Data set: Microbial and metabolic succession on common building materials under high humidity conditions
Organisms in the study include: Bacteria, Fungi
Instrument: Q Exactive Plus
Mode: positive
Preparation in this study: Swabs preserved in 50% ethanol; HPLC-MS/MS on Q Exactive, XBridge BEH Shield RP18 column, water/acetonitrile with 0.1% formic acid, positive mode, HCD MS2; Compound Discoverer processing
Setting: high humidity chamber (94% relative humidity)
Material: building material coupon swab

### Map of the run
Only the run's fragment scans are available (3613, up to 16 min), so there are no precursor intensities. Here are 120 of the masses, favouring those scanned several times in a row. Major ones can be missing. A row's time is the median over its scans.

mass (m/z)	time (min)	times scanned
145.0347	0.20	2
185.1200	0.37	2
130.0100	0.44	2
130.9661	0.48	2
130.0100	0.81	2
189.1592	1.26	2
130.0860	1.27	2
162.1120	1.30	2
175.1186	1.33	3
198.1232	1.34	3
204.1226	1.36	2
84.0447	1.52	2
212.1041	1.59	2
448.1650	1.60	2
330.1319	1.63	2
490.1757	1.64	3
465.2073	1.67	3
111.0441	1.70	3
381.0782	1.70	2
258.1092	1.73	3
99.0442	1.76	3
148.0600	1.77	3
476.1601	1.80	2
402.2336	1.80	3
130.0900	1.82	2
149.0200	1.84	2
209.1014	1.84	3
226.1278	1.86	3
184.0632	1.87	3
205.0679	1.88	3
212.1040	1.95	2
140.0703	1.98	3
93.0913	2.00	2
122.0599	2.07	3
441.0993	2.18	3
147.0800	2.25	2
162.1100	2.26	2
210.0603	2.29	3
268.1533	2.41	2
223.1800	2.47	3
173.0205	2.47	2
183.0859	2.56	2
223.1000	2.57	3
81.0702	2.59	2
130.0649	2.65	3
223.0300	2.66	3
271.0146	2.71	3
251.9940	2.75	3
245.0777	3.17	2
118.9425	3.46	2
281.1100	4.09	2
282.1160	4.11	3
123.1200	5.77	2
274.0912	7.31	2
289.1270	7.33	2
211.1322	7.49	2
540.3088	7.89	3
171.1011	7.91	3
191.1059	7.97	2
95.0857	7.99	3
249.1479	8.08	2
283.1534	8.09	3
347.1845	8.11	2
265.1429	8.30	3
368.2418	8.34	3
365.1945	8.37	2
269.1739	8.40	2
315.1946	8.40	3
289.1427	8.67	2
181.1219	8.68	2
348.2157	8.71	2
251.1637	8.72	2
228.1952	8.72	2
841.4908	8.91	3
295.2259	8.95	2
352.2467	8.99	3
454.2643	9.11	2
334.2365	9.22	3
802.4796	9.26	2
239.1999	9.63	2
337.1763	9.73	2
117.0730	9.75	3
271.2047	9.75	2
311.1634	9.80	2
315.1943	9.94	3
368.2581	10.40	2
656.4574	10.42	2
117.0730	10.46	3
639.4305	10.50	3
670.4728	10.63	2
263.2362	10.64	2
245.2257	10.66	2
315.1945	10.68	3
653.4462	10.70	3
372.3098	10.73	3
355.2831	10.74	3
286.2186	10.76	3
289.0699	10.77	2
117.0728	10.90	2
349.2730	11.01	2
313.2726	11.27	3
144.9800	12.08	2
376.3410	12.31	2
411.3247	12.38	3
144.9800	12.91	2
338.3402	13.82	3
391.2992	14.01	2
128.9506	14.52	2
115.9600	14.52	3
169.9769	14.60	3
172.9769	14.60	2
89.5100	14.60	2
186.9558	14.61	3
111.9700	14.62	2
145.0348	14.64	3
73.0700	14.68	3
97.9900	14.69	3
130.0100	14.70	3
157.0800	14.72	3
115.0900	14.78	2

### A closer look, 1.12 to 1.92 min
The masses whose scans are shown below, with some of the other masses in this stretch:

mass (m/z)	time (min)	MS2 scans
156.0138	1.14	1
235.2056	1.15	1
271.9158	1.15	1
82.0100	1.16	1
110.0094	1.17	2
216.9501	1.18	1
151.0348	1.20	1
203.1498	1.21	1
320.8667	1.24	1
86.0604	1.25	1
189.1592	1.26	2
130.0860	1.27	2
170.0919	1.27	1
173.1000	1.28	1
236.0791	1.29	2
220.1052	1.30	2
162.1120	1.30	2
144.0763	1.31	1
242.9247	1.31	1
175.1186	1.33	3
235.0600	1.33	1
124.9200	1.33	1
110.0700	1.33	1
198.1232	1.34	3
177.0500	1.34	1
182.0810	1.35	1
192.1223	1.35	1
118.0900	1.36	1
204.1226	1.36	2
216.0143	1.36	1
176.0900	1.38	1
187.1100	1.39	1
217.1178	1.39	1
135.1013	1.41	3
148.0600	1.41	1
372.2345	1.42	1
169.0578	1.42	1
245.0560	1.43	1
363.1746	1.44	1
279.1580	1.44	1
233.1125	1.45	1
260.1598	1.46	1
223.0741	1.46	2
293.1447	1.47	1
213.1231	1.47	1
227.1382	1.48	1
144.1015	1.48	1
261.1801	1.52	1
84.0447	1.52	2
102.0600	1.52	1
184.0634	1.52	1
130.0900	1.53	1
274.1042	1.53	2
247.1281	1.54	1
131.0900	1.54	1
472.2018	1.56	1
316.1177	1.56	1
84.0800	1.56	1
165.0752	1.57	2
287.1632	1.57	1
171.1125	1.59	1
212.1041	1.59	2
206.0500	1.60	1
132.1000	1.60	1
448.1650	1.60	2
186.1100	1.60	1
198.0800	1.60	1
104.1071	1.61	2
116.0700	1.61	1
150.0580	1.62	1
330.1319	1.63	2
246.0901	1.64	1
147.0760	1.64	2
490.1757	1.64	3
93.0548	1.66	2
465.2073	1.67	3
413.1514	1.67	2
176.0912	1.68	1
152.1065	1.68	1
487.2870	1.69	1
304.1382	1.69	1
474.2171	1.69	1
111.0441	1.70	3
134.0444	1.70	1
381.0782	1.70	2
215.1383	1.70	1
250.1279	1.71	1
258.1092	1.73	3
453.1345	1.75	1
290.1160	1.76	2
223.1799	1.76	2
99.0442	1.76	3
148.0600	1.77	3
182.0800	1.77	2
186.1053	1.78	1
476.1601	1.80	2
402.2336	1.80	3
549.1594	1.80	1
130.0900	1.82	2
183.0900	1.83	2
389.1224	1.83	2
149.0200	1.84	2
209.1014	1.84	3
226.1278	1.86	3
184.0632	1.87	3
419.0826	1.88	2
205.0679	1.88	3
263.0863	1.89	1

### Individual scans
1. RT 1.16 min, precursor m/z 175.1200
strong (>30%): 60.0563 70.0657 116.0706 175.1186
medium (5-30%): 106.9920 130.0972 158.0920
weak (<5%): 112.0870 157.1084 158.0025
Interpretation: Fragments with one fitting formula: 158.0920 C6H12N3O2+, 157.1084 C6H13N4O+, 130.0972 C5H12N3O+, 116.0706 C5H10NO2+, 112.0870 C5H10N3+, 70.0657 C4H8N+. Formula: undetermined. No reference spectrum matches.

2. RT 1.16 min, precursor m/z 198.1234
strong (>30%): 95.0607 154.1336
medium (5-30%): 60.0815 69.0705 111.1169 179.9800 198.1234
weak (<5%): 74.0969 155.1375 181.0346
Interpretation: Likely Hercynine, C[N+](C)(C)C(Cc1cnc[nH]1)C(=O)[O-] (C9H15N3O2, [M+H]+).
Structure candidates for C9H15N3O2 [M+H]+, most likely first: Hercynine, C[N+](C)(C)C(Cc1cnc[nH]1)C(=O)[O-], p=0.75; something else, p=0.25
Peak assignments: 198.1234: C9H16N3O2+ (precursor); 154.1336: C8H16N3+ loss of CO2; 111.1169: C8H15+ loss of CHN3O2; 95.0607: C5H7N2+; 69.0705: C5H9+; 60.0815: C3H10N+ protonated trimethylamine

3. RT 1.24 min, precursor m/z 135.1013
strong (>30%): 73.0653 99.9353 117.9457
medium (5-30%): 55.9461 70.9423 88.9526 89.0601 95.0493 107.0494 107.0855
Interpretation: Likely 2-(2-Ethoxyethoxy)ethanol, CCOCCOCCO (C6H14O3, [M+H]+).

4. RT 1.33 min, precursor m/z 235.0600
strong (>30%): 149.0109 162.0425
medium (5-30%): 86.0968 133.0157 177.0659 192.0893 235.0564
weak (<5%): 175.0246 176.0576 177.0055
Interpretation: Likely calcium adduct ion: CaC6H15N2O5+.

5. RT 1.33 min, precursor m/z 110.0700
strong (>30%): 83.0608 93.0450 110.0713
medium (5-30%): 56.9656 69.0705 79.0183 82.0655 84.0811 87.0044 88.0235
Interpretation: Mass differences fit NH3 to 93.0450. Fragments with one fitting formula: 93.0450 C5H5N2+, 83.0608 C4H7N2+, 82.0655 C5H8N+. Formula: undetermined. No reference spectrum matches.

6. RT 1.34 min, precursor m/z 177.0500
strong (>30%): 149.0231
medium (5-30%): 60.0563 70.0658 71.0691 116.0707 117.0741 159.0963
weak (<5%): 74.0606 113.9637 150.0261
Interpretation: Formula: undetermined. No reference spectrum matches.

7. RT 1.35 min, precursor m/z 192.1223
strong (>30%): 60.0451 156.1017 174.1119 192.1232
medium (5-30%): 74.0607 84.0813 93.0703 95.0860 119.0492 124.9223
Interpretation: Ion C8H18NO4+, likely [M+H]+ of C8H17NO4; structure open.
Peak assignments: 192.1232: C8H18NO4+ (precursor); 174.1119: C8H16NO3+ loss of H2O; 156.1017: C8H14NO2+ loss of 2 H2O; 95.0860: C7H11+; 93.0703: C7H9+; 84.0813: C5H10N+; 74.0607: C3H8NO+; 60.0451: C2H6NO+

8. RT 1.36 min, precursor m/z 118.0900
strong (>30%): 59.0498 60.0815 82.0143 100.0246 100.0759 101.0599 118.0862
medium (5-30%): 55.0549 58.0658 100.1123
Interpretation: Formula: undetermined. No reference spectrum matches.

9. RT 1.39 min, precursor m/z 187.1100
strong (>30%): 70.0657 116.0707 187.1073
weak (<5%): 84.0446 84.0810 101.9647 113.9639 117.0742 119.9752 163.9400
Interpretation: Best ion formula, uncertain: C8H15N2O3+. Class: Carboxylic acids and derivatives.
Structure candidates for C8H14N2O3 [M+H]+, most likely first: Alanyl-proline, CC(N)C(=O)N1CCCC1C(=O)O, p=0.15; something else, p=0.85
Peak assignments: 187.1073: C8H15N2O3+ (precursor); 116.0707: C5H10NO2+ loss of C3H5NO; 70.0657: C4H8N+

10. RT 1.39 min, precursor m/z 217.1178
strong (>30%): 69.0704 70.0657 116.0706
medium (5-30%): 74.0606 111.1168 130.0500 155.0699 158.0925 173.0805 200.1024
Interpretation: Ion C9H17N2O4+, likely [M+H]+ of C9H16N2O4; structure open. Class: Carboxylic acids and derivatives.
Peak assignments: 173.0805: C8H13O4+ loss of CH4N2; 155.0699: C8H11O3+ loss of CH6N2O; 130.0500: C5H8NO3+ loss of C4H9NO; 116.0706: C5H10NO2+; 111.1168: C8H15+; 74.0606: C3H8NO+; 70.0657: C4H8N+; 69.0704: C5H9+

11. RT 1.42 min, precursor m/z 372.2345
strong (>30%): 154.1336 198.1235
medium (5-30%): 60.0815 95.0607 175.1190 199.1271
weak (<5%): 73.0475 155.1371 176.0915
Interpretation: Best ion formula, uncertain: C17H35NNaO6+. Another ion of the same compound would help confirm this.
Peak assignments: 60.0815: C3H10N+

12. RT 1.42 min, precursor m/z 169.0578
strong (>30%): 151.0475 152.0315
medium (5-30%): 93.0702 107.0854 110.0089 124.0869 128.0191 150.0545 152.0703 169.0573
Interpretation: Likely Glutamine, NC(=O)CCC(N)C(=O)O (C5H10N2O3, [M+Na]+). Class: Carboxylic acids and derivatives.
Structure candidates for C5H10N2O3 [M+Na]+, most likely first: Glutamine, NC(=O)CCC(N)C(=O)O, p=0.77; something else, p=0.23
Peak assignments: 169.0573: C5H10N2NaO3+ (precursor); 152.0315: C5H7NNaO3+ loss of NH3; 151.0475: C5H8N2NaO2+ loss of H2O

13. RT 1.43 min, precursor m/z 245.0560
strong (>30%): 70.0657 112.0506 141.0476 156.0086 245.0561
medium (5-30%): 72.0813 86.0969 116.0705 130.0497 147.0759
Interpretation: Likely Cystathionine, NC(CCSCC(N)C(=O)O)C(=O)O (C7H14N2O4S, [M+Na]+). Class: Carboxylic acids and derivatives. Another ion of the same compound would help confirm this.
Peak assignments: 245.0561: C7H14N2NaO4S+ (precursor); 156.0086: C4H7NNaO2S+ loss of C3H7NO2; 147.0759: C5H11N2O3+ loss of C2H3NaOS; 141.0476: C6H9N2S+; 130.0497: C5H8NO3+; 116.0705: C5H10NO2+; 86.0969: C5H12N+; 72.0813: C4H10N+; 70.0657: C4H8N+

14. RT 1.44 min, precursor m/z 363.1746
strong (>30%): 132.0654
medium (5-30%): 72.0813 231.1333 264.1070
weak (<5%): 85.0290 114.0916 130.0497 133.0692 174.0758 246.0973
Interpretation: Mass differences fit C5H8O4 to 231.1333. Tentative formulas, best first: C15H27N2O8+ 0.55. Top candidate: [M+H]+ of C15H26N2O8. Assuming C15H27N2O8+: fragments: 264.1070 C10H18NO7+, 231.1333 C10H19N2O4+, 174.0758 C7H12NO4+, 132.0654 C5H10NO3+, 72.0813 C4H10N+. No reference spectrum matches.

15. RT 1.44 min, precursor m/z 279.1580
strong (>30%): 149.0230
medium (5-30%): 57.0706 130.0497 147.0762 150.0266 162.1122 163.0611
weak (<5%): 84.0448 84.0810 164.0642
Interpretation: Ion C16H23O4+, likely [M+H]+ of C16H22O4; structure open. Class: Benzene and substituted derivatives.
Structure candidates for C16H22O4 [M+H]+, most likely first: Dibutyl phthalate, CCCCOC(=O)c1ccccc1C(=O)OCCCC, p=0.39; Diisobutyl phthalate, CC(C)COC(=O)c1ccccc1C(=O)OCC(C)C, p=0.12; MEHP, CCCCC(CC)COC(=O)c1ccccc1C(=O)O, p=0.05; Octyl hydrogen phthalate, CCCCCCCCOC(=O)c1ccccc1C(=O)O, p=0.05; something else, p=0.39
Peak assignments: 149.0230: C8H5O3+; 57.0706: C4H9+

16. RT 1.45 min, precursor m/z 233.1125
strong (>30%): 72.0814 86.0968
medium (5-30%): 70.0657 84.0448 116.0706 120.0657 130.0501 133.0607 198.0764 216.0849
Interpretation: Ion C9H17N2O5+, likely [M+H]+ of C9H16N2O5; structure open. Class: Carboxylic acids and derivatives.
Peak assignments: 198.0764: C9H12NO4+ loss of H2O + NH3; 133.0607: C4H9N2O3+; 130.0501: C5H8NO3+; 120.0657: C4H10NO3+; 116.0706: C5H10NO2+; 86.0968: C5H12N+; 84.0448: C4H6NO+; 72.0814: C4H10N+; 70.0657: C4H8N+

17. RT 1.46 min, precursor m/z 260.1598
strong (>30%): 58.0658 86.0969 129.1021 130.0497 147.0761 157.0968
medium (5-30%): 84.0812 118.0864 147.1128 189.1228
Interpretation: Ion C11H22N3O4+, likely [M+H]+ of C11H21N3O4; structure open.
Peak assignments: 189.1228: C8H17N2O3+ loss of C3H5NO; 157.0968: C7H13N2O2+; 147.1128: C6H15N2O2+; 147.0761: C5H11N2O3+; 130.0497: C5H8NO3+; 129.1021: C6H13N2O+; 118.0864: C5H12NO2+; 86.0969: C5H12N+; 84.0812: C5H10N+; 58.0658: C3H8N+

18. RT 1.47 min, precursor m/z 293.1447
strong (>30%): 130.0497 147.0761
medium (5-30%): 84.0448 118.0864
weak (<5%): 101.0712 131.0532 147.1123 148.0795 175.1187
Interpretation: Elutes with scan 12, and the two masses fit one molecule, C5H10N2O3, as [M+Na]+ there and [2M+H]+ here. So this ion is probably C10H21N4O6+.
Peak assignments: 147.0761: C5H11N2O3+; 130.0497: C5H8NO3+; 118.0864: C5H12NO2+; 84.0448: C4H6NO+

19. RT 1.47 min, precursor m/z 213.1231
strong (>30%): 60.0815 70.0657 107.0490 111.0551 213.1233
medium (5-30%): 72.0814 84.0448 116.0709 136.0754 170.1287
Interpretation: Ion C10H17N2O3+, likely [M+H]+ of C10H16N2O3; structure open. Class: Carboxylic acids and derivatives.
Peak assignments: 213.1233: C10H17N2O3+ (precursor); 136.0754: C8H10NO+ loss of C2H7NO2; 116.0709: C5H10NO2+ loss of C5H7NO; 111.0551: C5H7N2O+; 107.0490: C7H7O+; 84.0448: C4H6NO+; 72.0814: C4H10N+; 70.0657: C4H8N+; 60.0815: C3H10N+

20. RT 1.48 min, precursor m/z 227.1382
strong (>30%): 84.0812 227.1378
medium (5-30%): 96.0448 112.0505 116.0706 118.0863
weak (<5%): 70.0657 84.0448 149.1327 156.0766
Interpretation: The ion is C11H19N2O3+.
Peak assignments: 227.1378: C11H19N2O3+ (precursor); 118.0863: C5H12NO2+; 116.0706: C5H10NO2+; 96.0448: C5H6NO+; 84.0812: C5H10N+; 84.0448: C4H6NO+; 70.0657: C4H8N+

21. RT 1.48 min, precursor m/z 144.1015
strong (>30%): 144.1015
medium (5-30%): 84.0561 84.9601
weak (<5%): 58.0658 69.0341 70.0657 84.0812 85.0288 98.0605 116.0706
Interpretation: The ion is C7H14NO2+.
Peak assignments: 144.1015: C7H14NO2+ (precursor); 116.0706: C5H10NO2+ loss of C2H4; 98.0605: C5H8NO+ loss of C2H6O; 85.0288: C4H5O2+ loss of C3H9N; 84.0812: C5H10N+ loss of C2H4O2; 70.0657: C4H8N+ loss of C3H6O2; 58.0658: C3H8N+ loss of C4H6O2

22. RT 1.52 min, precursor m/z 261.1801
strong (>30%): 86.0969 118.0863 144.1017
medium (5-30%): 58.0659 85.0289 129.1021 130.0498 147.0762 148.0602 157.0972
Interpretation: The ion is C12H25N2O4+.
Peak assignments: 157.0972: C7H13N2O2+; 148.0602: C5H10NO4+; 147.0762: C5H11N2O3+; 144.1017: C7H14NO2+; 130.0498: C5H8NO3+; 129.1021: C6H13N2O+; 118.0863: C5H12NO2+; 86.0969: C5H12N+; 85.0289: C4H5O2+; 58.0659: C3H8N+

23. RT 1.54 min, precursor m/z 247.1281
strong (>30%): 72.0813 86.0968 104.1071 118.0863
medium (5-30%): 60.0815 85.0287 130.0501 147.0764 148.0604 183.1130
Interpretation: Ion C10H19N2O5+, likely [M+H]+ of C10H18N2O5; structure open. Class: Carboxylic acids and derivatives.
Peak assignments: 183.1130: C9H15N2O2+ loss of CH2O2 + H2O; 148.0604: C5H10NO4+ loss of C5H9NO; 147.0764: C5H11N2O3+; 130.0501: C5H8NO3+; 118.0863: C5H12NO2+; 104.1071: C5H14NO+; 86.0968: C5H12N+; 85.0287: C4H5O2+; 72.0813: C4H10N+; 60.0815: C3H10N+

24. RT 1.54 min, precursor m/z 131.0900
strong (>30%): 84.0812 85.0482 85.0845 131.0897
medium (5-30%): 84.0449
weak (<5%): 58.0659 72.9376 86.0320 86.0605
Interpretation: Best ion formula, uncertain: C6H12NO2+. What was isolated is the M+1 isotope of that ion.

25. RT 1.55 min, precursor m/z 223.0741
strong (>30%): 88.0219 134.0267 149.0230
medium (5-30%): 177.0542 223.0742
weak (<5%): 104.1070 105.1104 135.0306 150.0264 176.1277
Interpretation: Comes out with scan 13, and together they fit one molecule, C7H14N2O4S, as [M+Na]+ there and [M+H]+ here. Likely Cystathionine, NC(CCSCC(N)C(=O)O)C(=O)O (C7H14N2O4S, [M+H]+). Class: Carboxylic acids and derivatives.
Structure candidates for C7H14N2O4S [M+H]+, most likely first: Cystathionine, NC(CCSCC(N)C(=O)O)C(=O)O, p=0.90; something else, p=0.10
Peak assignments: 223.0742: C7H15N2O4S+ (precursor); 134.0267: C4H8NO2S+ loss of C3H7NO2; 88.0219: C3H6NS+

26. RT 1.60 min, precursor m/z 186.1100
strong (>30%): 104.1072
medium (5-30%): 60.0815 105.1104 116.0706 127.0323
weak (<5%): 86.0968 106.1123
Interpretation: Fragments with one fitting formula: 116.0706 C5H10NO2+, 104.1072 C5H14NO+, 60.0815 C3H10N+. Formula: undetermined. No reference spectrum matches.

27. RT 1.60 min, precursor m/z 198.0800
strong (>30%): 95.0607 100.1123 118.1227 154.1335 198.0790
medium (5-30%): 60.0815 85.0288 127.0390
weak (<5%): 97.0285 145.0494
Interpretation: Fragments with one fitting formula: 118.1227 C6H16NO+, 100.1123 C6H14N+, 95.0607 C5H7N2+, 60.0815 C3H10N+. Formula: undetermined. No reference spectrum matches.

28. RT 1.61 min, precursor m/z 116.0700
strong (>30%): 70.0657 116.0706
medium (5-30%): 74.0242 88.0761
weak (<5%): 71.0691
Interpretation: Likely Proline, O=C(O)C1CCCN1 (C5H9NO2, [M+H]+). Class: Carboxylic acids and derivatives.
Structure candidates for C5H9NO2 [M+H]+, most likely first: Proline, O=C(O)C1CCCN1, p=0.78; something else, p=0.22
Peak assignments: 116.0706: C5H10NO2+ (precursor); 88.0761: C4H10NO+ loss of CO; 74.0242: C2H4NO2+ loss of C3H6; 70.0657: C4H8N+ pyrrolinium (proline/pyrrolidine immonium)

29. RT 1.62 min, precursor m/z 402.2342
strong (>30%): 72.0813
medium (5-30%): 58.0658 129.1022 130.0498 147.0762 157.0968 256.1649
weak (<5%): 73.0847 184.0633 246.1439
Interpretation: Ion C17H32N5O6+, likely [M+H]+ of C17H31N5O6; structure open.
Peak assignments: 256.1649: C12H22N3O3+; 246.1439: C10H20N3O4+; 157.0968: C7H13N2O2+; 147.0762: C5H11N2O3+; 130.0498: C5H8NO3+; 129.1022: C6H13N2O+; 72.0813: C4H10N+; 58.0658: C3H8N+

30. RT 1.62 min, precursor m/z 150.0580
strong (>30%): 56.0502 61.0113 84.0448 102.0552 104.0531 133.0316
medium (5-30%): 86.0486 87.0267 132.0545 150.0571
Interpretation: Methionine, C5H11NO2S, [M+H]+, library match (level 2). SMILES CSCCC(N)C(=O)O. (Carboxylic acids and derivatives).
Peak assignments: 150.0571: C5H12NO2S+ (precursor); 133.0316: C5H9O2S+ loss of NH3; 104.0531: C4H10NS+ loss of CH2O2; 102.0552: C4H8NO2+ loss of CH4S; 87.0267: C4H7S+ loss of CH5NO2; 84.0448: C4H6NO+; 61.0113: C2H5S+ loss of C3H7NO2; 56.0502: C3H6N+ loss of C2H6O2S

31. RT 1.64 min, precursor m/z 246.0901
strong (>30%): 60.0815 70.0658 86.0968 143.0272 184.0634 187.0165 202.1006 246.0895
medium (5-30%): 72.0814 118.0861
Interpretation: Best ion formula, uncertain: C9H16N3O3S+.
Peak assignments: 246.0895: C9H16N3O3S+ (precursor); 202.1006: C8H16N3OS+ loss of CO2; 187.0165: C6H7N2O3S+ loss of C3H9N; 143.0272: C5H7N2OS+; 118.0861: C5H12NO2+; 86.0968: C5H12N+; 72.0814: C4H10N+; 70.0658: C4H8N+; 60.0815: C3H10N+

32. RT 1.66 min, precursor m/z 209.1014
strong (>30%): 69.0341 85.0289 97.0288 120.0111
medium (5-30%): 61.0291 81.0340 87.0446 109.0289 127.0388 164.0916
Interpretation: Ion C8H17O6+, likely [M+H]+ of C8H16O6; structure open. Class: Organooxygen compounds.
Peak assignments: 127.0388: C6H7O3+; 109.0289: C6H5O2+; 97.0288: C5H5O2+; 87.0446: C4H7O2+; 85.0289: C4H5O2+; 81.0340: C5H5O+; 69.0341: C4H5O+; 61.0291: C2H5O2+

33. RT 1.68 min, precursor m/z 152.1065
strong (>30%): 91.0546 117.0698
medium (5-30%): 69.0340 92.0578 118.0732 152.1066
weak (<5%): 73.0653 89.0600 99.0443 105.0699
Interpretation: The ion is C9H14NO+. Class: Benzene and substituted derivatives.
Peak assignments: 152.1066: C9H14NO+ (precursor); 117.0698: C9H9+ loss of H2O + NH3; 91.0546: C7H7+ loss of C2H7NO; 69.0340: C4H5O+ loss of C5H9N

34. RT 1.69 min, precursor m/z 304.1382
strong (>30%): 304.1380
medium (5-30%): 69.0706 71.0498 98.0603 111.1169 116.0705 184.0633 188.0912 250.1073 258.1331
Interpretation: The ion is C13H22NO7+.
Peak assignments: 304.1380: C13H22NO7+ (precursor); 258.1331: C12H20NO5+ loss of CH2O2; 250.1073: C13H16NO4+ loss of 3 H2O; 188.0912: C8H14NO4+; 116.0705: C5H10NO2+; 111.1169: C8H15+; 98.0603: C5H8NO+; 71.0498: C4H7O+; 69.0706: C5H9+

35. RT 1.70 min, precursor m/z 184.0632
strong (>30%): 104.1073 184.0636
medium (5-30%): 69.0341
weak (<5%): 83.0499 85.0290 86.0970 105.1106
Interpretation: The ion is C5H14NO4S+. Class: Organic sulfuric acids and derivatives.
Peak assignments: 184.0636: C5H14NO4S+ (precursor); 104.1073: C5H14NO+ loss of SO3; 69.0341: C4H5O+

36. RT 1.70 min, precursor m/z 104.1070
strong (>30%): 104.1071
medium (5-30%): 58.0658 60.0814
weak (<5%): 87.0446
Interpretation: The ion is C5H14NO+. Class: Organonitrogen compounds. Possibly formed in the source.
Peak assignments: 104.1071: C5H14NO+ (precursor); 60.0814: C3H10N+ loss of C2H4O; 58.0658: C3H8N+ loss of C2H6O

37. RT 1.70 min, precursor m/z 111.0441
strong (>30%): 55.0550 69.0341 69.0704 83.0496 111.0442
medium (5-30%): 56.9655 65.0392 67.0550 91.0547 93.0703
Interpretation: The ion is C6H7O2+.
Peak assignments: 111.0442: C6H7O2+ (precursor); 83.0496: C5H7O+ loss of CO; 69.0341: C4H5O+ loss of C2H2O; 67.0550: C5H7+ loss of CO2; 65.0392: C5H5+ loss of CH2O2; 55.0550: C4H7+ loss of C2O2

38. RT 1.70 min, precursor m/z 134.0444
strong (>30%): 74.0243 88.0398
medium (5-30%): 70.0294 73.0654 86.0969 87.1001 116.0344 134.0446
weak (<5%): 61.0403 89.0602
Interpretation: Best structure, with high confidence: Aspartic acid, NC(CC(=O)O)C(=O)O (C4H7NO4, [M+H]+). Class: Carboxylic acids and derivatives.
Structure candidates for C4H7NO4 [M+H]+, most likely first: Aspartic acid, NC(CC(=O)O)C(=O)O, p=0.94; something else, p=0.06
Peak assignments: 134.0446: C4H8NO4+ (precursor); 116.0344: C4H6NO3+ loss of H2O; 88.0398: C3H6NO2+ loss of CH2O2; 74.0243: C2H4NO2+ loss of C2H4O2; 70.0294: C3H4NO+ loss of CH2O2 + H2O

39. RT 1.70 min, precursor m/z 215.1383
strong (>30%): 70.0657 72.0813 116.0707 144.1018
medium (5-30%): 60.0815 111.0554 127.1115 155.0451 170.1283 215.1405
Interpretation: Ion C10H19N2O3+, likely [M+H]+ of C10H18N2O3; structure open. Class: Carboxylic acids and derivatives.
Structure candidates for C10H18N2O3 [M+H]+, most likely first: Valylproline, CC(C)C(N)C(=O)N1CCCC1C(=O)O, p=0.29; something else, p=0.71
Peak assignments: 215.1405: C10H19N2O3+ (precursor); 144.1018: C7H14NO2+ loss of C3H5NO; 127.1115: C8H15O+ loss of C2H4N2O2; 116.0707: C5H10NO2+ loss of C5H9NO; 111.0554: C5H7N2O+; 72.0813: C4H10N+; 70.0657: C4H8N+; 60.0815: C3H10N+

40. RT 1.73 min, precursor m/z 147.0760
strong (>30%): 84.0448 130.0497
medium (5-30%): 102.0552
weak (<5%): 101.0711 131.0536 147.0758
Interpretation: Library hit: Glutamine; C5H10N2O3; [M+H]+; N=C(O)CCC(N)C(=O)O. Compound class: Organic acids and derivatives > Carboxylic acids and derivatives.
Peak assignments: 147.0758: C5H11N2O3+ (precursor); 130.0497: C5H8NO3+ loss of NH3; 102.0552: C4H8NO2+ loss of CH3NO; 101.0711: C4H9N2O+ loss of CH2O2; 84.0448: C4H6NO+ loss of CH5NO2

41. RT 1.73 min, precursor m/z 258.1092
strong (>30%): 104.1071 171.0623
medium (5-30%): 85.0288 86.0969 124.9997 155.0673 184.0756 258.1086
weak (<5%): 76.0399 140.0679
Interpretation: The ion is C8H21NO6P+. Class: Glycerophospholipids.
Peak assignments: 258.1086: C8H21NO6P+ (precursor); 124.9997: C2H6O4P+; 104.1071: C5H14NO+; 86.0969: C5H12N+; 85.0288: C4H5O2+

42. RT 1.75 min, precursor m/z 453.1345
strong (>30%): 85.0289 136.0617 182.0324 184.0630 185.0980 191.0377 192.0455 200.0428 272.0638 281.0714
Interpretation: Fragments with one fitting formula: 85.0289 C4H5O2+. Formula: undetermined. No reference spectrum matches.

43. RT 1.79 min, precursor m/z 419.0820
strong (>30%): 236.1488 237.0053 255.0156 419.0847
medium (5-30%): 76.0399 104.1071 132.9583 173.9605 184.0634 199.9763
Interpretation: Fragments with one fitting formula: 104.1071 C5H14NO+, 76.0399 C2H6NO2+. Formula: undetermined. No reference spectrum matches.

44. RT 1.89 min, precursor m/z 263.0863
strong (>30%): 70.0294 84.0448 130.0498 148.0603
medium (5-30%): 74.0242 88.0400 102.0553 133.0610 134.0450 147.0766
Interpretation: Ion C9H15N2O7+, likely [M+H]+ of C9H14N2O7; structure open.
Structure candidates for C9H14N2O7 [M+H]+, most likely first: beta-Asp-Glu, NC(CC(=O)NC(CCC(=O)O)C(=O)O)C(=O)O, p=0.27; Asp-Glu, NC(CC(=O)O)C(=O)NC(CCC(=O)O)C(=O)O, p=0.04; something else, p=0.69
Peak assignments: 148.0603: C5H10NO4+; 147.0766: C5H11N2O3+; 134.0450: C4H8NO4+; 133.0610: C4H9N2O3+; 130.0498: C5H8NO3+; 102.0553: C4H8NO2+; 88.0400: C3H6NO2+; 84.0448: C4H6NO+; 74.0242: C2H4NO2+; 70.0294: C3H4NO+

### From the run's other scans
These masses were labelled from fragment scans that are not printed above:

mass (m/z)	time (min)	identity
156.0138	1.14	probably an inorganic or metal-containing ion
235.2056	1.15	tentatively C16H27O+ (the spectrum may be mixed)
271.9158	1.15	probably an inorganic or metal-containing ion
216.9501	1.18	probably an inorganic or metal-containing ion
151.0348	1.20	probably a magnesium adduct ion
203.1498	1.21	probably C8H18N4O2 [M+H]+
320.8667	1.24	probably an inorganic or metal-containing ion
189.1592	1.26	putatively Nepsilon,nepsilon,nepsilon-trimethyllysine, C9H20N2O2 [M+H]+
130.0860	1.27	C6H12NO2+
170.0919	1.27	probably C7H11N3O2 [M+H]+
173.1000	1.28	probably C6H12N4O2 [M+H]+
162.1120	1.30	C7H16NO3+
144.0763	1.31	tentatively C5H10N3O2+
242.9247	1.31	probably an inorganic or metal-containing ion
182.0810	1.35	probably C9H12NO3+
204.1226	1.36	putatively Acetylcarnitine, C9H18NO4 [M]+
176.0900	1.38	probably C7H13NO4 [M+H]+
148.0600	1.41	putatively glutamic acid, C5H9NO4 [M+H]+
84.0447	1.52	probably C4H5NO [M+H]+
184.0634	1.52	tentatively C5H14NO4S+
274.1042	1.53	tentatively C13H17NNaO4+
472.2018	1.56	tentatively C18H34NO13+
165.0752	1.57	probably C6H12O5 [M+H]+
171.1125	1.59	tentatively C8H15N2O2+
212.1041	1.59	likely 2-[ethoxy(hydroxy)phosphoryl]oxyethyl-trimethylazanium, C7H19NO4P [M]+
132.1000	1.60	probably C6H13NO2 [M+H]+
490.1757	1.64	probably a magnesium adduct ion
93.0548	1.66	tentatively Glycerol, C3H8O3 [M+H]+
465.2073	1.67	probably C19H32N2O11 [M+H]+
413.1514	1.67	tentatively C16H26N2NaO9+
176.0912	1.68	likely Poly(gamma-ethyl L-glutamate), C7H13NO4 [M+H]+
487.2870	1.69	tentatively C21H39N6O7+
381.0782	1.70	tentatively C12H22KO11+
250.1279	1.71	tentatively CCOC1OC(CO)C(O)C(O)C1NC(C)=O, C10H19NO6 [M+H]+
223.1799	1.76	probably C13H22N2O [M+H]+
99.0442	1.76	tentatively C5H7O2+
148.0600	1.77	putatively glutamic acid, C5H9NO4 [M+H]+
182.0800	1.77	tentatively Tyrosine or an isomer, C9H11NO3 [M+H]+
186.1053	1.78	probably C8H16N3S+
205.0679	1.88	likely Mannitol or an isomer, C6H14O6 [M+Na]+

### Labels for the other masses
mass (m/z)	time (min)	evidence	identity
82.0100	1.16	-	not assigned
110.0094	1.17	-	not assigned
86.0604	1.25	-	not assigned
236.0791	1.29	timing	probably [M+K]+ of the molecule that gives 198.1232 (likely Hercynine)
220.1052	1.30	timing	probably [M+Na]+ of the molecule that gives 198.1232 (likely Hercynine)
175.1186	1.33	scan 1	not assigned
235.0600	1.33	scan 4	probably a calcium adduct ion
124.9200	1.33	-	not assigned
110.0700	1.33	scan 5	not assigned
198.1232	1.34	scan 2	likely Hercynine, C9H15N3O2 [M+H]+
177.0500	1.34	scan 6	not assigned
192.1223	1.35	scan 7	probably C8H17NO4 [M+H]+
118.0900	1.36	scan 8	not assigned
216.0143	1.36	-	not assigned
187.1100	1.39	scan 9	tentatively C8H15N2O3+
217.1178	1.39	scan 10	probably C9H16N2O4 [M+H]+
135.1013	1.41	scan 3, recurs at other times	likely 2-(2-Ethoxyethoxy)ethanol, C6H14O3 [M+H]+, usually a lab contaminant (perhaps background, or a peak's tail)
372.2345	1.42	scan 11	tentatively C17H35NNaO6+
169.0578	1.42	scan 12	likely Glutamine, C5H10N2O3 [M+Na]+
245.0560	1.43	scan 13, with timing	probably [M+Na]+ of the molecule that gives 223.0741 (likely Cystathionine)
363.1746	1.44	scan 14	not assigned
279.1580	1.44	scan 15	probably C16H22O4 [M+H]+
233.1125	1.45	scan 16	probably C9H16N2O5 [M+H]+
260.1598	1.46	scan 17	probably C11H21N3O4 [M+H]+
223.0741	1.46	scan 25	likely Cystathionine, C7H14N2O4S [M+H]+
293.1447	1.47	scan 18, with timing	probably [2M+H]+ of the molecule that gives 169.0578 (likely Glutamine)
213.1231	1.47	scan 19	probably C10H16N2O3 [M+H]+
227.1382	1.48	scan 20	C11H19N2O3+
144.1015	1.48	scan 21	C7H14NO2+
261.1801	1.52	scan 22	C12H25N2O4+
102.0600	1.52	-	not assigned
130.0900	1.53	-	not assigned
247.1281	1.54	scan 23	probably C10H18N2O5 [M+H]+
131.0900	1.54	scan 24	perhaps an isotope peak of C6H12NO2+
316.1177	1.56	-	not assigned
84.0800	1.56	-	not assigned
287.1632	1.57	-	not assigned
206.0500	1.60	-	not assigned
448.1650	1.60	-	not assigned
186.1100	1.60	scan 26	not assigned
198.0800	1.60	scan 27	not assigned
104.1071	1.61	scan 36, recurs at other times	C5H14NO+ (perhaps background, or a peak's tail)
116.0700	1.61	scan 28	likely Proline, C5H9NO2 [M+H]+
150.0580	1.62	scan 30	putatively Methionine, C5H11NO2S [M+H]+
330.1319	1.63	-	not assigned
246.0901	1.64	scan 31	tentatively C9H16N3O3S+
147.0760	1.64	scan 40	putatively Glutamine, C5H10N2O3 [M+H]+
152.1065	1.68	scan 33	C9H14NO+
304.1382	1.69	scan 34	C13H22NO7+
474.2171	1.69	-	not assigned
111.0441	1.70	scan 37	C6H7O2+
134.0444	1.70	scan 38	Aspartic acid, C4H7NO4 [M+H]+
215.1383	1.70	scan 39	probably C10H18N2O3 [M+H]+
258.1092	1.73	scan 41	C8H21NO6P+
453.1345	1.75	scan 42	not assigned
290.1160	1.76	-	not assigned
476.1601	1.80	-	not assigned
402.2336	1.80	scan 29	probably C17H31N5O6 [M+H]+
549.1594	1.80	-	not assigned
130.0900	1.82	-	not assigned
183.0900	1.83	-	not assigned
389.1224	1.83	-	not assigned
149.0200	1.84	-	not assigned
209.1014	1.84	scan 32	probably C8H16O6 [M+H]+
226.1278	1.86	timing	probably [M+NH4]+ of the molecule that gives 209.1014 (C8H16O6)
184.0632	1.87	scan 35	C5H14NO4S+
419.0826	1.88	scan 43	not assigned
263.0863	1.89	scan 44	probably C9H14N2O7 [M+H]+

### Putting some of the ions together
- At 1.34 min, 3 masses probably come from one molecule, likely Hercynine (C9H15N3O2): 198.1232 [M+H]+, 220.1052 [M+Na]+ and 236.0791 [M+K]+.
- At 1.42 min, 2 masses probably come from one molecule, likely Glutamine (C5H10N2O3): 169.0578 [M+Na]+ and 293.1447 [2M+H]+.
- At 1.46 min, 2 masses probably come from one molecule, likely Cystathionine (C7H14N2O4S): 223.0741 [M+H]+ and 245.0560 [M+Na]+.
- At 1.84 min, 2 masses probably come from one molecule, C8H16O6: 209.1014 [M+H]+ and 226.1278 [M+NH4]+.